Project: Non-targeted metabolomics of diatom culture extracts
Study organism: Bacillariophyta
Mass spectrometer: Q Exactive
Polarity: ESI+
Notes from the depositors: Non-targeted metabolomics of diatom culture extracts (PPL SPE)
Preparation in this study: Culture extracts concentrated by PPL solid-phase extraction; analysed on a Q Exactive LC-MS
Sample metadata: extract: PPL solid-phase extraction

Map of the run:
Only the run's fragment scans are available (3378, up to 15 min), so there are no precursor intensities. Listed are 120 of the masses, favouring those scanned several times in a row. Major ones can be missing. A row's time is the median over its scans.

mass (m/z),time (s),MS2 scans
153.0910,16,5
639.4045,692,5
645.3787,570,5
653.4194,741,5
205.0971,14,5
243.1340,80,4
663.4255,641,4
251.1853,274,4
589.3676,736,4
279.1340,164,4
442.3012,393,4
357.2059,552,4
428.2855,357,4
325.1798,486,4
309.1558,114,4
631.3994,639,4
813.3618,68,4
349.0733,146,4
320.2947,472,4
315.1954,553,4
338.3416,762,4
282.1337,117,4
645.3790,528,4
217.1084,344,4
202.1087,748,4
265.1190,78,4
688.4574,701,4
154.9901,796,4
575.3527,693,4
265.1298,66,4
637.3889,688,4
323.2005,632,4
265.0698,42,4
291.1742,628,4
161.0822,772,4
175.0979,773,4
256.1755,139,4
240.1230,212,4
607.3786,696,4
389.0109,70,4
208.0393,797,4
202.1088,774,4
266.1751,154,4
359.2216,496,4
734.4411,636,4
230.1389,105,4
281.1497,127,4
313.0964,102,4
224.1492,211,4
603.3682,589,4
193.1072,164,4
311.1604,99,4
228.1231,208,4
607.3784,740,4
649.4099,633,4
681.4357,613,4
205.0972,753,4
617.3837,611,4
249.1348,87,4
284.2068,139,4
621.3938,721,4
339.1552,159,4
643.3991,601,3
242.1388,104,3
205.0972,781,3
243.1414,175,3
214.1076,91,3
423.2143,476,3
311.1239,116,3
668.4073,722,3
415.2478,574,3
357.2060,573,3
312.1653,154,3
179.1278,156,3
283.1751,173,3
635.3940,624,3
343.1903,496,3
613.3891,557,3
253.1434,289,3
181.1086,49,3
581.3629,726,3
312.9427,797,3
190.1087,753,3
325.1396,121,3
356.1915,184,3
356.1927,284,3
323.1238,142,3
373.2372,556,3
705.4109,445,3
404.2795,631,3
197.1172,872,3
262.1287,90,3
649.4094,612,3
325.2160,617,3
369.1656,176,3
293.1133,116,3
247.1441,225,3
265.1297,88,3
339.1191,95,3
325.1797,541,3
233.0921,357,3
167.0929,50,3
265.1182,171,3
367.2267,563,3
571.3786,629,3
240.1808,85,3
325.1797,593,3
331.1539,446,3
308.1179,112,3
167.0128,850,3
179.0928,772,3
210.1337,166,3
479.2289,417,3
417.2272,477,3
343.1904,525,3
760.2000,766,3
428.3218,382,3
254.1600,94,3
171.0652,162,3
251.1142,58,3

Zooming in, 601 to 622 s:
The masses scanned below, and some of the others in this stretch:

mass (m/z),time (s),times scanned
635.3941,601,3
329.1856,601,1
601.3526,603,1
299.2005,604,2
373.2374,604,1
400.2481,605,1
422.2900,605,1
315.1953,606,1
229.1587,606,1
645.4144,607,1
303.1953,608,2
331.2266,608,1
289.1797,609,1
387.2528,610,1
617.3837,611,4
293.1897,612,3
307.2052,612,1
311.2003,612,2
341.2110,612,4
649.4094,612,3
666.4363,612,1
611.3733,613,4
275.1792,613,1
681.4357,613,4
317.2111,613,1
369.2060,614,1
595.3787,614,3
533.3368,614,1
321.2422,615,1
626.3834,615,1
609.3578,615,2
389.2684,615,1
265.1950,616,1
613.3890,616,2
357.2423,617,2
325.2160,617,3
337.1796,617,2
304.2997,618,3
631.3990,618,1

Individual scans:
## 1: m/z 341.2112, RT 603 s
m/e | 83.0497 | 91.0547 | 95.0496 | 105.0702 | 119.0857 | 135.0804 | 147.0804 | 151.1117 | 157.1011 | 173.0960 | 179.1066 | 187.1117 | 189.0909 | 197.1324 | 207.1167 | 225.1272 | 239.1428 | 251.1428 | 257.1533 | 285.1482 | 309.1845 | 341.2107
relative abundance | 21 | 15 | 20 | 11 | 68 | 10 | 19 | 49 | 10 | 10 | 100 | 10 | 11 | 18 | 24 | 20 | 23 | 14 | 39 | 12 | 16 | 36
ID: Ion formula C22H29O3+; adduct and structure open.
Peak formulas, by exact mass: 341.2107 C22H29O3+ (precursor); 309.1845 C21H25O2+ (CH4O lost); 285.1482 C18H21O3+ (C4H8 lost); 257.1533 C17H21O2+ (C5H8O lost); 251.1428 C18H19O+ (C4H10O2 lost); 239.1428 C17H19O+; 225.1272 C16H17O+; 207.1167 C16H15+; 197.1324 C15H17+; 189.0909 C12H13O2+; 187.1117 C13H15O+; 179.1066 C11H15O2+; 173.0960 C12H13O+; 157.1011 C12H13+; 151.1117 C10H15O+; 147.0804 C10H11O+; 119.0857 C9H11+; 105.0702 C8H9+; 95.0496 C6H7O+; 91.0547 C7H7+; 83.0497 C5H7O+

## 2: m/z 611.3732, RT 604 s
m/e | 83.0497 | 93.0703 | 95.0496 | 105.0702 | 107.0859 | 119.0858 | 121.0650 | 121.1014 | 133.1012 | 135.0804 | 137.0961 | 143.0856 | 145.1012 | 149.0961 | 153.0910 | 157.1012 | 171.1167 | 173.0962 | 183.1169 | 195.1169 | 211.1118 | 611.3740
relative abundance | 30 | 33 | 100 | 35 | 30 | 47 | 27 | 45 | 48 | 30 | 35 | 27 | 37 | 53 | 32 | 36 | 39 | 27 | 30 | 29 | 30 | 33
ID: Level 3: related to the [M+H]+ ion of Astaxanthin, CC(C=CC=C(C)C=CC1C(C)C(=O)C(=O)CC1(C)C)=CC=CC=C(C)C=CC=C(C)C=CC1C(C)C(=O)C(=O)CC1(C)C, with +O -H2 (+13.9793 Da). That gives C40H50O5 ([M+H]+). The scaffold is a hypothesis.
Peak formulas, by exact mass: 611.3740 C40H51O5+ (precursor); 211.1118 C15H15O+; 195.1169 C15H15+; 183.1169 C14H15+; 173.0962 C12H13O+; 171.1167 C13H15+; 157.1012 C12H13+; 143.0856 C11H11+; 137.0961 C9H13O+; 121.0650 C8H9O+; 119.0858 C9H11+; 107.0859 C8H11+; 105.0702 C8H9+; 95.0496 C6H7O+; 93.0703 C7H9+; 83.0497 C5H7O+

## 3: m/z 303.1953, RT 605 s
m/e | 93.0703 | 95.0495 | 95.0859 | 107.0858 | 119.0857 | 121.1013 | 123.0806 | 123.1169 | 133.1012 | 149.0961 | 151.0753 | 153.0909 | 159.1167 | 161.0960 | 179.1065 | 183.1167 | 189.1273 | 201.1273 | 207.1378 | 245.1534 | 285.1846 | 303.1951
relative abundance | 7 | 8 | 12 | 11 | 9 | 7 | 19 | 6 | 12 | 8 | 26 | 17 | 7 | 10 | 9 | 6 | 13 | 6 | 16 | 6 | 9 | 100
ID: Ion formula C19H27O3+; adduct and structure open.
Peak formulas, by exact mass: 303.1951 C19H27O3+ (precursor); 285.1846 C19H25O2+ (H2O lost); 245.1534 C16H21O2+ (C3H6O lost); 207.1378 C13H19O2+ (C6H8O lost); 201.1273 C14H17O+; 189.1273 C13H17O+; 183.1167 C14H15+; 179.1065 C11H15O2+; 161.0960 C11H13O+; 159.1167 C12H15+; 153.0909 C9H13O2+; 151.0753 C9H11O2+; 123.1169 C9H15+; 119.0857 C9H11+; 107.0858 C8H11+; 95.0859 C7H11+; 95.0495 C6H7O+; 93.0703 C7H9+

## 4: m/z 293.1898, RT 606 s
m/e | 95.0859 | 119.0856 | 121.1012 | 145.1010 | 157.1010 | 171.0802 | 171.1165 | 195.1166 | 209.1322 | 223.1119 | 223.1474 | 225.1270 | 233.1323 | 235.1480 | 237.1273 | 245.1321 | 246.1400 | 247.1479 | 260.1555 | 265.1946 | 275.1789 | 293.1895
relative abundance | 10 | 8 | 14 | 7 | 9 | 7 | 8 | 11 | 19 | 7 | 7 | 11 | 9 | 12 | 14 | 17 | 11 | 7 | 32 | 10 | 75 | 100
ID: Ion formula C21H25O+; adduct and structure open.
Peak formulas, by exact mass: 293.1895 C21H25O+ (precursor); 275.1789 C21H23+ (H2O lost); 265.1946 C20H25+ (CO lost); 260.1555 C20H20+•; 247.1479 C19H19+ (C2H6O lost); 246.1400 C19H18+•; 245.1321 C19H17+; 237.1273 C17H17O+ (C4H8 lost); 235.1480 C18H19+ (C3H6O lost); 233.1323 C18H17+ (C3H8O lost); 225.1270 C16H17O+ (C5H8 lost); 223.1474 C17H19+ (C4H6O lost); 223.1119 C16H15O+ (C5H10 lost); 209.1322 C16H17+ (C5H8O lost); 195.1166 C15H15+ (C6H10O lost); 171.1165 C13H15+; 171.0802 C12H11O+; 157.1010 C12H13+; 119.0856 C9H11+; 95.0859 C7H11+

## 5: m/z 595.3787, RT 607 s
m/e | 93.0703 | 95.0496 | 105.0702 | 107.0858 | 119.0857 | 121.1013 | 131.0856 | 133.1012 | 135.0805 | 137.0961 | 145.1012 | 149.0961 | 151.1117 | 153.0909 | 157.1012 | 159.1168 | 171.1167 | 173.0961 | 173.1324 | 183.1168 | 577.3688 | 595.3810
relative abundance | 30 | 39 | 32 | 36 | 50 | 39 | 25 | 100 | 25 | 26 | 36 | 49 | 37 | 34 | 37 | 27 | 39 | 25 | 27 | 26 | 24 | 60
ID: Ion formula probably C40H51O4+.
Peak formulas, by exact mass: 595.3810 C40H51O4+ (precursor); 577.3688 C40H49O3+ (H2O lost); 183.1168 C14H15+; 173.1324 C13H17+; 173.0961 C12H13O+; 171.1167 C13H15+; 159.1168 C12H15+; 157.1012 C12H13+; 153.0909 C9H13O2+; 151.1117 C10H15O+; 137.0961 C9H13O+; 131.0856 C10H11+; 119.0857 C9H11+; 107.0858 C8H11+; 105.0702 C8H9+; 95.0496 C6H7O+; 93.0703 C7H9+

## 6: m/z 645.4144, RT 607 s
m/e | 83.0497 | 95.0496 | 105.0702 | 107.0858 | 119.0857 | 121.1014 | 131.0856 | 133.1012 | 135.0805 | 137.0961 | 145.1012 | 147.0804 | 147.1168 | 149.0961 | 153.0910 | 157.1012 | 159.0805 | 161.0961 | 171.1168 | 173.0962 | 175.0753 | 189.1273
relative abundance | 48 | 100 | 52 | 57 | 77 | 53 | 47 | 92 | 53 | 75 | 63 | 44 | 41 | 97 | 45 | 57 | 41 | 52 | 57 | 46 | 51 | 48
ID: Ion formula probably C41H57O6+.
Peak formulas, by exact mass: 189.1273 C13H17O+; 175.0753 C11H11O2+; 173.0962 C12H13O+; 171.1168 C13H15+; 161.0961 C11H13O+; 159.0805 C11H11O+; 157.1012 C12H13+; 153.0910 C9H13O2+; 147.1168 C11H15+; 147.0804 C10H11O+; 137.0961 C9H13O+; 131.0856 C10H11+; 119.0857 C9H11+; 107.0858 C8H11+; 105.0702 C8H9+; 95.0496 C6H7O+; 83.0497 C5H7O+

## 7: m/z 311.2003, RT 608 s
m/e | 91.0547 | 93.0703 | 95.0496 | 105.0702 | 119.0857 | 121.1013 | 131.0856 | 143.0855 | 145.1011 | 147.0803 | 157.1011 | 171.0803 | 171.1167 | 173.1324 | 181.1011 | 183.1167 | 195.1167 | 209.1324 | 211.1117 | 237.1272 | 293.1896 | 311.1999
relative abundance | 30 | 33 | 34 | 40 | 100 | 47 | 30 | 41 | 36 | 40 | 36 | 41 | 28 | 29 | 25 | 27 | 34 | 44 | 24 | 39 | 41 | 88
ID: Ion formula C21H27O2+; adduct and structure open.
Peak formulas, by exact mass: 311.1999 C21H27O2+ (precursor); 293.1896 C21H25O+ (H2O lost); 237.1272 C17H17O+ (C4H10O lost); 211.1117 C15H15O+; 209.1324 C16H17+; 195.1167 C15H15+; 183.1167 C14H15+; 181.1011 C14H13+; 173.1324 C13H17+; 171.1167 C13H15+; 171.0803 C12H11O+; 157.1011 C12H13+; 147.0803 C10H11O+; 143.0855 C11H11+; 131.0856 C10H11+; 119.0857 C9H11+; 105.0702 C8H9+; 95.0496 C6H7O+; 93.0703 C7H9+; 91.0547 C7H7+

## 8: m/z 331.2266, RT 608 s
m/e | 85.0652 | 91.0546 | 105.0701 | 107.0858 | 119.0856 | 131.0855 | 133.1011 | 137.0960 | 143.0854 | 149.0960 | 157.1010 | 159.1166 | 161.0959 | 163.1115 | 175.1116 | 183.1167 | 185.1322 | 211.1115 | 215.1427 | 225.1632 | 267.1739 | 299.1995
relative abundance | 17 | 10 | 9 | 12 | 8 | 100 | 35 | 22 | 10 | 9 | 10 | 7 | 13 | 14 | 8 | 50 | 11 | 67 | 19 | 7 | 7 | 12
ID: Ion C21H31O3+, likely [M+H]+ of C21H30O3; structure open.
Peak formulas, by exact mass: 267.1739 C19H23O+; 225.1632 C17H21+; 215.1427 C15H19O+; 185.1322 C14H17+; 183.1167 C14H15+; 175.1116 C12H15O+; 163.1115 C11H15O+; 161.0959 C11H13O+; 159.1166 C12H15+; 157.1010 C12H13+; 143.0854 C11H11+; 137.0960 C9H13O+; 131.0855 C10H11+; 119.0856 C9H11+; 107.0858 C8H11+; 105.0701 C8H9+; 91.0546 C7H7+; 85.0652 C5H9O+

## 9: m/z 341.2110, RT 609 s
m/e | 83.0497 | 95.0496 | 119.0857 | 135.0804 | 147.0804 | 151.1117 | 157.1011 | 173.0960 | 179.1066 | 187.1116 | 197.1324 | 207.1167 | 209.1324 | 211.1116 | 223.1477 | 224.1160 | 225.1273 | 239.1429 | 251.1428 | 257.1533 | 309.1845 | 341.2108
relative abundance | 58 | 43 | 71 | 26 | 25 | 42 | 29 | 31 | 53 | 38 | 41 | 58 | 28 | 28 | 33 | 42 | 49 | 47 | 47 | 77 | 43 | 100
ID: Ion formula C22H29O3+; adduct and structure open.
Peak formulas, by exact mass: 341.2108 C22H29O3+ (precursor); 309.1845 C21H25O2+ (CH4O lost); 257.1533 C17H21O2+ (C5H8O lost); 251.1428 C18H19O+ (C4H10O2 lost); 239.1429 C17H19O+; 225.1273 C16H17O+; 223.1477 C17H19+; 211.1116 C15H15O+; 209.1324 C16H17+; 207.1167 C16H15+; 197.1324 C15H17+; 187.1116 C13H15O+; 179.1066 C11H15O2+; 173.0960 C12H13O+; 157.1011 C12H13+; 151.1117 C10H15O+; 147.0804 C10H11O+; 119.0857 C9H11+; 95.0496 C6H7O+; 83.0497 C5H7O+

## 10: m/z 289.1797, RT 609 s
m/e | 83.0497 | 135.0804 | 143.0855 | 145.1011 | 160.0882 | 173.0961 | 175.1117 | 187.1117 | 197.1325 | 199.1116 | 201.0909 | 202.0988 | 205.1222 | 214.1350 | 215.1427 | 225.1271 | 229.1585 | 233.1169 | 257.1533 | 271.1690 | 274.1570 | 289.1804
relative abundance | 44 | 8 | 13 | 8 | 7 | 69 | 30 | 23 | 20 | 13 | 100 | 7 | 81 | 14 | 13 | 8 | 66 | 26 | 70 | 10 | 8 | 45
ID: Ion formula C18H25O3+; adduct and structure open.
Peak formulas, by exact mass: 289.1804 C18H25O3+ (precursor); 271.1690 C18H23O2+ (H2O lost); 257.1533 C17H21O2+ (CH4O lost); 233.1169 C14H17O3+ (C4H8 lost); 229.1585 C16H21O+ (C2H4O2 lost); 225.1271 C16H17O+; 215.1427 C15H19O+ (C3H6O2 lost); 214.1350 C15H18O+•; 205.1222 C13H17O2+ (C5H8O lost); 201.0909 C13H13O2+ (C5H12O lost); 199.1116 C14H15O+ (C4H10O2 lost); 197.1325 C15H17+ (C3H8O3 lost); 187.1117 C13H15O+; 175.1117 C12H15O+; 173.0961 C12H13O+; 143.0855 C11H11+; 83.0497 C5H7O+

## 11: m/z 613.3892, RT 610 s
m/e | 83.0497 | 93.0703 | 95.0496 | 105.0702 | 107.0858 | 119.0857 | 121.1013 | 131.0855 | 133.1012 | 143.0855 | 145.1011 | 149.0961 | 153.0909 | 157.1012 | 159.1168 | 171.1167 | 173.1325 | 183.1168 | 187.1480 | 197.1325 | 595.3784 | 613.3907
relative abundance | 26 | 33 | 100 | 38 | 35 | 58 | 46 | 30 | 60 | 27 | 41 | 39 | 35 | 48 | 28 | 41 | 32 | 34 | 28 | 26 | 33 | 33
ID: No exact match. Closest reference: Astaxanthin, CC(C=CC=C(C)C=CC1C(C)C(=O)C(=O)CC1(C)C)=CC=CC=C(C)C=CC=C(C)C=CC1C(C)C(=O)C(=O)CC1(C)C ([M+H]+ 597.3938), shifted by +15.9949 (+O). Likely C40H52O5, observed as [M+H]+. Treat the relationship as a lead only.
Peak formulas, by exact mass: 613.3907 C40H53O5+ (precursor); 197.1325 C15H17+; 187.1480 C14H19+; 183.1168 C14H15+; 173.1325 C13H17+; 171.1167 C13H15+; 159.1168 C12H15+; 157.1012 C12H13+; 153.0909 C9H13O2+; 143.0855 C11H11+; 131.0855 C10H11+; 119.0857 C9H11+; 107.0858 C8H11+; 105.0702 C8H9+; 95.0496 C6H7O+; 93.0703 C7H9+; 83.0497 C5H7O+

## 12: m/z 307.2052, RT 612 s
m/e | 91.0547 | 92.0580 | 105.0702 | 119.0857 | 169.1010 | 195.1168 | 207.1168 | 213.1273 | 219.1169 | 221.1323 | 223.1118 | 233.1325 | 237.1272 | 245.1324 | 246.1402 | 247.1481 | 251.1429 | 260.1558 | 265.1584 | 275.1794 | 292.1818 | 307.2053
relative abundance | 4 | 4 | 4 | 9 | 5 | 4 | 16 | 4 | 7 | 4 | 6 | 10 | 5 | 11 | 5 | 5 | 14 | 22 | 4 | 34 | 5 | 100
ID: Ion formula probably C22H27O+.
Peak formulas, by exact mass: 307.2053 C22H27O+ (precursor); 292.1818 C21H24O+•; 275.1794 C21H23+ (CH4O lost); 265.1584 C19H21O+ (C3H6 lost); 260.1558 C20H20+•; 251.1429 C18H19O+ (C4H8 lost); 247.1481 C19H19+ (C3H8O lost); 246.1402 C19H18+•; 245.1324 C19H17+; 237.1272 C17H17O+ (C5H10 lost); 233.1325 C18H17+ (C4H10O lost); 223.1118 C16H15O+ (C6H12 lost); 221.1323 C17H17+ (C5H10O lost); 219.1169 C17H15+ (C5H12O lost); 213.1273 C15H17O+ (C7H10 lost); 207.1168 C16H15+; 195.1168 C15H15+; 169.1010 C13H13+; 119.0857 C9H11+; 105.0702 C8H9+; 91.0547 C7H7+

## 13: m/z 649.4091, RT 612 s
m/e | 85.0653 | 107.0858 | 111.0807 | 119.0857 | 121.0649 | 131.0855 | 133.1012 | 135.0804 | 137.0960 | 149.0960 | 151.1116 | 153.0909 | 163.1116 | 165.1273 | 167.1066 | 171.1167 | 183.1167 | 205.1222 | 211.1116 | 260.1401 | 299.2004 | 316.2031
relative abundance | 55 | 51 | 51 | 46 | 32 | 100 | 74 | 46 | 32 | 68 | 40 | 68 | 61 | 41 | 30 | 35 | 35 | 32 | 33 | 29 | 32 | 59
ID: Ion formula probably C40H57O7+.
Peak formulas, by exact mass: 316.2031 C20H28O3+•; 299.2004 C20H27O2+; 260.1401 C16H20O3+•; 211.1116 C15H15O+; 205.1222 C13H17O2+; 183.1167 C14H15+; 171.1167 C13H15+; 167.1066 C10H15O2+; 165.1273 C11H17O+; 163.1116 C11H15O+; 153.0909 C9H13O2+; 151.1116 C10H15O+; 137.0960 C9H13O+; 131.0855 C10H11+; 121.0649 C8H9O+; 119.0857 C9H11+; 111.0807 C7H11O+; 107.0858 C8H11+; 85.0653 C5H9O+

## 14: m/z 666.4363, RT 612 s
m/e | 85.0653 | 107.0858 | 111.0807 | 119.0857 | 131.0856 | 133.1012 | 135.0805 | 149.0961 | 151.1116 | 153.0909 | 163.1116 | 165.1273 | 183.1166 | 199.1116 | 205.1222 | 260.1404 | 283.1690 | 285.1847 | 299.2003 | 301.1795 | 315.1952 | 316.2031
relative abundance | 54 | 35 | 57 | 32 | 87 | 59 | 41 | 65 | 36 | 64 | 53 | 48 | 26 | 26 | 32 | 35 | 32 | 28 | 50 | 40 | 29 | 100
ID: Candidate ion formulas, none certain: C40H60NO7+ 0.72. If right, neutral C40H59NO7, [M+H]+. Assuming C40H60NO7+: peaks explained: 315.1952 C20H27O3+, 301.1795 C19H25O3+, 299.2003 C20H27O2+, 285.1847 C19H25O2+, 283.1690 C19H23O2+, 205.1222 C13H17O2+, 199.1116 C14H15O+, 183.1166 C14H15+, 165.1273 C11H17O+, 163.1116 C11H15O+, 153.0909 C9H13O2+, 151.1116 C10H15O+, 131.0856 C10H11+, 119.0857 C9H11+, 111.0807 C7H11O+, 107.0858 C8H11+, 85.0653 C5H9O+.

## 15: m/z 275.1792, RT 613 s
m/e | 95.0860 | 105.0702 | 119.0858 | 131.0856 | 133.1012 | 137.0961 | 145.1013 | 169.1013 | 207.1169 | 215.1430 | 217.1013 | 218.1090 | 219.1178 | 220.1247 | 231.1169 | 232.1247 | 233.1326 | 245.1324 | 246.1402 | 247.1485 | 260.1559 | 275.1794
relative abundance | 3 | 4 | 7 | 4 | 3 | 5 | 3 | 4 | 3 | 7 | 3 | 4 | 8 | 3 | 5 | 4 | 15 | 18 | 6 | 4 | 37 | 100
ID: Ion formula probably C21H23+. This ion alone may not settle the call.
Peak formulas, by exact mass: 275.1794 C21H23+ (precursor); 260.1559 C20H20+•; 247.1485 C19H19+ (C2H4 lost); 246.1402 C19H18+•; 245.1324 C19H17+ (C2H6 lost); 233.1326 C18H17+ (C3H6 lost); 232.1247 C18H16+•; 231.1169 C18H15+ (C3H8 lost); 219.1178 C17H15+ (C4H8 lost); 217.1013 C17H13+ (C4H10 lost); 207.1169 C16H15+ (C5H8 lost); 169.1013 C13H13+; 131.0856 C10H11+; 119.0858 C9H11+; 105.0702 C8H9+; 95.0860 C7H11+

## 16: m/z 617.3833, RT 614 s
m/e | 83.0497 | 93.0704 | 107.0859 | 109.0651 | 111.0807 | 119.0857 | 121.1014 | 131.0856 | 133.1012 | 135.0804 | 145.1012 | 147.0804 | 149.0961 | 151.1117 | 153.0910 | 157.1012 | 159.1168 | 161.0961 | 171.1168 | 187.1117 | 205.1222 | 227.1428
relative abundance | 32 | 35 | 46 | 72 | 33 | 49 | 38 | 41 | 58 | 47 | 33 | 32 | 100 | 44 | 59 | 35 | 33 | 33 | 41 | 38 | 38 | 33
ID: Candidate ion formulas, none certain: C39H53O6+ 0.81. If right, neutral C39H52O6, [M+H]+. Assuming C39H53O6+: peaks explained: 227.1428 C16H19O+, 205.1222 C13H17O2+, 187.1117 C13H15O+, 171.1168 C13H15+, 161.0961 C11H13O+, 159.1168 C12H15+, 157.1012 C12H13+, 153.0910 C9H13O2+, 151.1117 C10H15O+, 147.0804 C10H11O+, 131.0856 C10H11+, 119.0857 C9H11+, 111.0807 C7H11O+, 109.0651 C7H9O+, 107.0859 C8H11+, 93.0704 C7H9+, 83.0497 C5H7O+. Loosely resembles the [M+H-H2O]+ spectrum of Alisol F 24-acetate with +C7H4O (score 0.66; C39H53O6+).

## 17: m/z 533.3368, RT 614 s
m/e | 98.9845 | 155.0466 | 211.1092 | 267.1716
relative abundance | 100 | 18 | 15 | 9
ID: Ion formula C24H55O8P2+; adduct and structure open. Class: Organic phosphoric acids and derivatives.
Peak formulas, by exact mass: 267.1716 C12H28O4P+; 211.1092 C8H20O4P+; 155.0466 C4H12O4P+; 98.9845 H4O4P+

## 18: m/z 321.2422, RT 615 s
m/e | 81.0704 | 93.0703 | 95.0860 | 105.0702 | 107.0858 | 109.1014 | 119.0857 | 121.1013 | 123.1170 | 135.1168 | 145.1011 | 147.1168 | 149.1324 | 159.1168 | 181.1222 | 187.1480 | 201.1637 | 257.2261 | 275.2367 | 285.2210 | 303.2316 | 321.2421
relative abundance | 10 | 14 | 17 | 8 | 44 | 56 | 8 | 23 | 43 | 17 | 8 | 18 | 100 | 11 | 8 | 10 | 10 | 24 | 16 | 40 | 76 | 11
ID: Ion formula C20H33O3+; adduct and structure open. Class: Prenol lipids.
Peak formulas, by exact mass: 321.2421 C20H33O3+ (precursor); 303.2316 C20H31O2+ (H2O lost); 285.2210 C20H29O+ (2 H2O lost); 275.2367 C19H31O+ (CH2O2 lost); 257.2261 C19H29+ (CH2O2 + H2O lost); 201.1637 C15H21+; 187.1480 C14H19+; 181.1222 C11H17O2+; 159.1168 C12H15+; 149.1324 C11H17+; 147.1168 C11H15+; 135.1168 C10H15+; 123.1170 C9H15+; 119.0857 C9H11+; 109.1014 C8H13+; 107.0858 C8H11+; 105.0702 C8H9+; 95.0860 C7H11+; 93.0703 C7H9+; 81.0704 C6H9+

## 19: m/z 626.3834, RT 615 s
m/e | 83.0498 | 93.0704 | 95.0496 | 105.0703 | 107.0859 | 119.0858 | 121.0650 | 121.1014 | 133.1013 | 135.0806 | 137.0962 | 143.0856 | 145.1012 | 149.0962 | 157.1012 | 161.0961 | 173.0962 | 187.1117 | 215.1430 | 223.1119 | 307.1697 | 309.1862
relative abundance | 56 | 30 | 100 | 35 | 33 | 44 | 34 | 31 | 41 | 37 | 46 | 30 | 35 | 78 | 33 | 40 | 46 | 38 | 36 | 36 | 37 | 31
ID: Small ions: 157.1012 C12H13+, 143.0856 C11H11+, 137.0962 C9H13O+, 121.0650 C8H9O+, 119.0858 C9H11+, 107.0859 C8H11+, 105.0703 C8H9+, 95.0496 C6H7O+, 93.0704 C7H9+.

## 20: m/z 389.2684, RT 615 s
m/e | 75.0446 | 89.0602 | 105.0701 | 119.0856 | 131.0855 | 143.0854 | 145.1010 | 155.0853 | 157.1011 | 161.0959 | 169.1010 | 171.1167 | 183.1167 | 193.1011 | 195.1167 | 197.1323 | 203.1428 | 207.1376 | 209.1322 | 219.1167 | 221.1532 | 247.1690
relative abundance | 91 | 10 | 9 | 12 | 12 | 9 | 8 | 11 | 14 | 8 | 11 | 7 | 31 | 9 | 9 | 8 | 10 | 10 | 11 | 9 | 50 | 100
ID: Ion formula C24H37O4+; adduct and structure open.
Peak formulas, by exact mass: 247.1690 C16H23O2+; 221.1532 C14H21O2+; 209.1322 C16H17+; 207.1376 C13H19O2+; 203.1428 C14H19O+; 197.1323 C15H17+; 195.1167 C15H15+; 193.1011 C15H13+; 183.1167 C14H15+; 171.1167 C13H15+; 169.1010 C13H13+; 161.0959 C11H13O+; 157.1011 C12H13+; 155.0853 C12H11+; 143.0854 C11H11+; 131.0855 C10H11+; 119.0856 C9H11+; 105.0701 C8H9+; 75.0446 C3H7O2+

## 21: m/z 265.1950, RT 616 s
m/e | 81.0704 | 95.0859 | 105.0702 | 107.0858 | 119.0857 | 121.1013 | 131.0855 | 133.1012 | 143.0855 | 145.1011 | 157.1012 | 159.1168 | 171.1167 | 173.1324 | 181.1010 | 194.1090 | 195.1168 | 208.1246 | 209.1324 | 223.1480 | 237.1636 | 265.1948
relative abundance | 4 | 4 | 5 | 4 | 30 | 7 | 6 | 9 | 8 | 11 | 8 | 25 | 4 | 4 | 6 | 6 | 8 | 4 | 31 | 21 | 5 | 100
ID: Ion formula C20H25+; adduct and structure open.
Peak formulas, by exact mass: 265.1948 C20H25+ (precursor); 237.1636 C18H21+ (C2H4 lost); 223.1480 C17H19+ (C3H6 lost); 209.1324 C16H17+ (C4H8 lost); 208.1246 C16H16+•; 195.1168 C15H15+ (C5H10 lost); 194.1090 C15H14+•; 181.1010 C14H13+ (C6H12 lost); 173.1324 C13H17+ (C7H8 lost); 171.1167 C13H15+ (C7H10 lost); 159.1168 C12H15+; 157.1012 C12H13+; 143.0855 C11H11+; 131.0855 C10H11+; 119.0857 C9H11+; 107.0858 C8H11+; 105.0702 C8H9+; 95.0859 C7H11+; 81.0704 C6H9+

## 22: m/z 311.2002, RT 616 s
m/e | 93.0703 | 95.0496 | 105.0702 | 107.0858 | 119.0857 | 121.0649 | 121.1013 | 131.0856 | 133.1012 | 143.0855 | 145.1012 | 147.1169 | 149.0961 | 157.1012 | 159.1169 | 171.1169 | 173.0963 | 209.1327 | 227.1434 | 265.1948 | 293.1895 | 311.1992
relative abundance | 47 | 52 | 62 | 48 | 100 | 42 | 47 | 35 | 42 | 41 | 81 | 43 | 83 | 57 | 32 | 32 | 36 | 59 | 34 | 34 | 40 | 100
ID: Ion formula C21H27O2+; adduct and structure open.
Chance of each structure: CC(C=CC=O)=CC=CC(C)=CC=C1C(C)=CC(=O)CC1(C)C as [M+H]+ 0.19; CC(C=CC1=C(C)C(C=O)CCC1(C)C)=CC=CC(C)=CC(=O)O as [M+H-H2O]+ 0.16; CC(C=CC1=C(C)C(=O)C(=CO)CC1(C)C)=CC=CC(C)=CCO as [M+H-H2O]+ 0.08; CC(C=CC=C(C)C=CC1=C(C)C(C=O)C(O)CC1(C)C)=CC=O as [M+H-H2O]+ 0.06; CC1=CC2=CC(C)CC23OC(=C(C)C3(C)O)CC(C)(C)C=CC1=O as [M+H-H2O]+ 0.03; something else 0.48
Peak formulas, by exact mass: 311.1992 C21H27O2+ (precursor); 293.1895 C21H25O+ (H2O lost); 265.1948 C20H25+ (CH2O2 lost); 227.1434 C16H19O+ (C5H8O lost); 209.1327 C16H17+; 173.0963 C12H13O+; 171.1169 C13H15+; 159.1169 C12H15+; 157.1012 C12H13+; 147.1169 C11H15+; 143.0855 C11H11+; 131.0856 C10H11+; 121.0649 C8H9O+; 119.0857 C9H11+; 107.0858 C8H11+; 105.0702 C8H9+; 95.0496 C6H7O+; 93.0703 C7H9+

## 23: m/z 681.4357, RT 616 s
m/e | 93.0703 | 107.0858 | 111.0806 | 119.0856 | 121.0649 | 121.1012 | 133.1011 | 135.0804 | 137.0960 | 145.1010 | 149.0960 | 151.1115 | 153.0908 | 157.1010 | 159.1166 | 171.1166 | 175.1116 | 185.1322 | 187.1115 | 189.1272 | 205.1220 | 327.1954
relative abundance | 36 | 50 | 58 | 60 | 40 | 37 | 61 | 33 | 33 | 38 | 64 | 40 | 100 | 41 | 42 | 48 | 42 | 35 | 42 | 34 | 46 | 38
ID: Ion formula probably C41H61O8+. This ion alone may not settle the call.
Peak formulas, by exact mass: 327.1954 C21H27O3+; 205.1220 C13H17O2+; 189.1272 C13H17O+; 187.1115 C13H15O+; 185.1322 C14H17+; 175.1116 C12H15O+; 171.1166 C13H15+; 159.1166 C12H15+; 157.1010 C12H13+; 153.0908 C9H13O2+; 151.1115 C10H15O+; 137.0960 C9H13O+; 121.0649 C8H9O+; 119.0856 C9H11+; 111.0806 C7H11O+; 107.0858 C8H11+; 93.0703 C7H9+

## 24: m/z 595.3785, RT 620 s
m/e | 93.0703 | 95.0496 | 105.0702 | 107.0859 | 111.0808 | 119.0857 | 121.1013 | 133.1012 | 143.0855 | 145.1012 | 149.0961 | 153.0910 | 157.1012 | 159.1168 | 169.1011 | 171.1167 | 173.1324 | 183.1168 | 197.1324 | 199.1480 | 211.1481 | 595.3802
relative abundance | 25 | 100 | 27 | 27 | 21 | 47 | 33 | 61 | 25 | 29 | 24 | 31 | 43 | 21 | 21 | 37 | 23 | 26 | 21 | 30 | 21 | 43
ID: Comes out with scan 11, and together they fit one molecule, C40H52O5, as [M+H]+ there and [M+H-H2O]+ here. That would make the ion C40H51O4+.
Peak formulas, by exact mass: 595.3802 C40H51O4+ (precursor); 211.1481 C16H19+; 199.1480 C15H19+; 197.1324 C15H17+; 183.1168 C14H15+; 173.1324 C13H17+; 171.1167 C13H15+; 169.1011 C13H13+; 159.1168 C12H15+; 157.1012 C12H13+; 153.0910 C9H13O2+; 143.0855 C11H11+; 119.0857 C9H11+; 111.0808 C7H11O+; 107.0859 C8H11+; 105.0702 C8H9+; 95.0496 C6H7O+; 93.0703 C7H9+

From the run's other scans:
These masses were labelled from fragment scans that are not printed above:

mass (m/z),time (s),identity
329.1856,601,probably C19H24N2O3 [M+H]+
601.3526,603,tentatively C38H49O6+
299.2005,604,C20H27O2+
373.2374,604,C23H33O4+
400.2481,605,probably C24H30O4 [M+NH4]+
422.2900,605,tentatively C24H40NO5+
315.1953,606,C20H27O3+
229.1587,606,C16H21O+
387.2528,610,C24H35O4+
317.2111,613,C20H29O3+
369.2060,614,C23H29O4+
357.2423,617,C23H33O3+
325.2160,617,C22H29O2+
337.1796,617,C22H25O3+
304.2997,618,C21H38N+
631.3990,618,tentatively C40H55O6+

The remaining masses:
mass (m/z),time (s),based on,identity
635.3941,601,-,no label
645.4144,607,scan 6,tentatively C41H57O6+
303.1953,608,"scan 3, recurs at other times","C19H27O3+ (perhaps background, or a peak's tail)"
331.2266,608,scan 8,probably C21H30O3 [M+H]+
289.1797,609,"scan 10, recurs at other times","C18H25O3+ (perhaps background, or a peak's tail)"
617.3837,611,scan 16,no label
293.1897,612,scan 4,C21H25O+
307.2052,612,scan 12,tentatively C22H27O+
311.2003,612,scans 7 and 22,C21H27O2+
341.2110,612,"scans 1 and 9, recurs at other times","C22H29O3+ (perhaps background, or a peak's tail)"
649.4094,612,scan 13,tentatively C40H57O7+
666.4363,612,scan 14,no label
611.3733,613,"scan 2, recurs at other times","probably C40H50O5 [M+H]+ (perhaps background, or a peak's tail)"
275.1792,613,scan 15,tentatively C21H23+
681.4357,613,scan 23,tentatively C41H61O8+
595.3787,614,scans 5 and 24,tentatively C40H51O4+
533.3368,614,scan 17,C24H55O8P2+
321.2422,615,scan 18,C20H33O3+
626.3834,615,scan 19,no label
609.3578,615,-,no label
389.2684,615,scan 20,C24H37O4+
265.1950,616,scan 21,C20H25+
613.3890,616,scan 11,probably C40H52O5 [M+H]+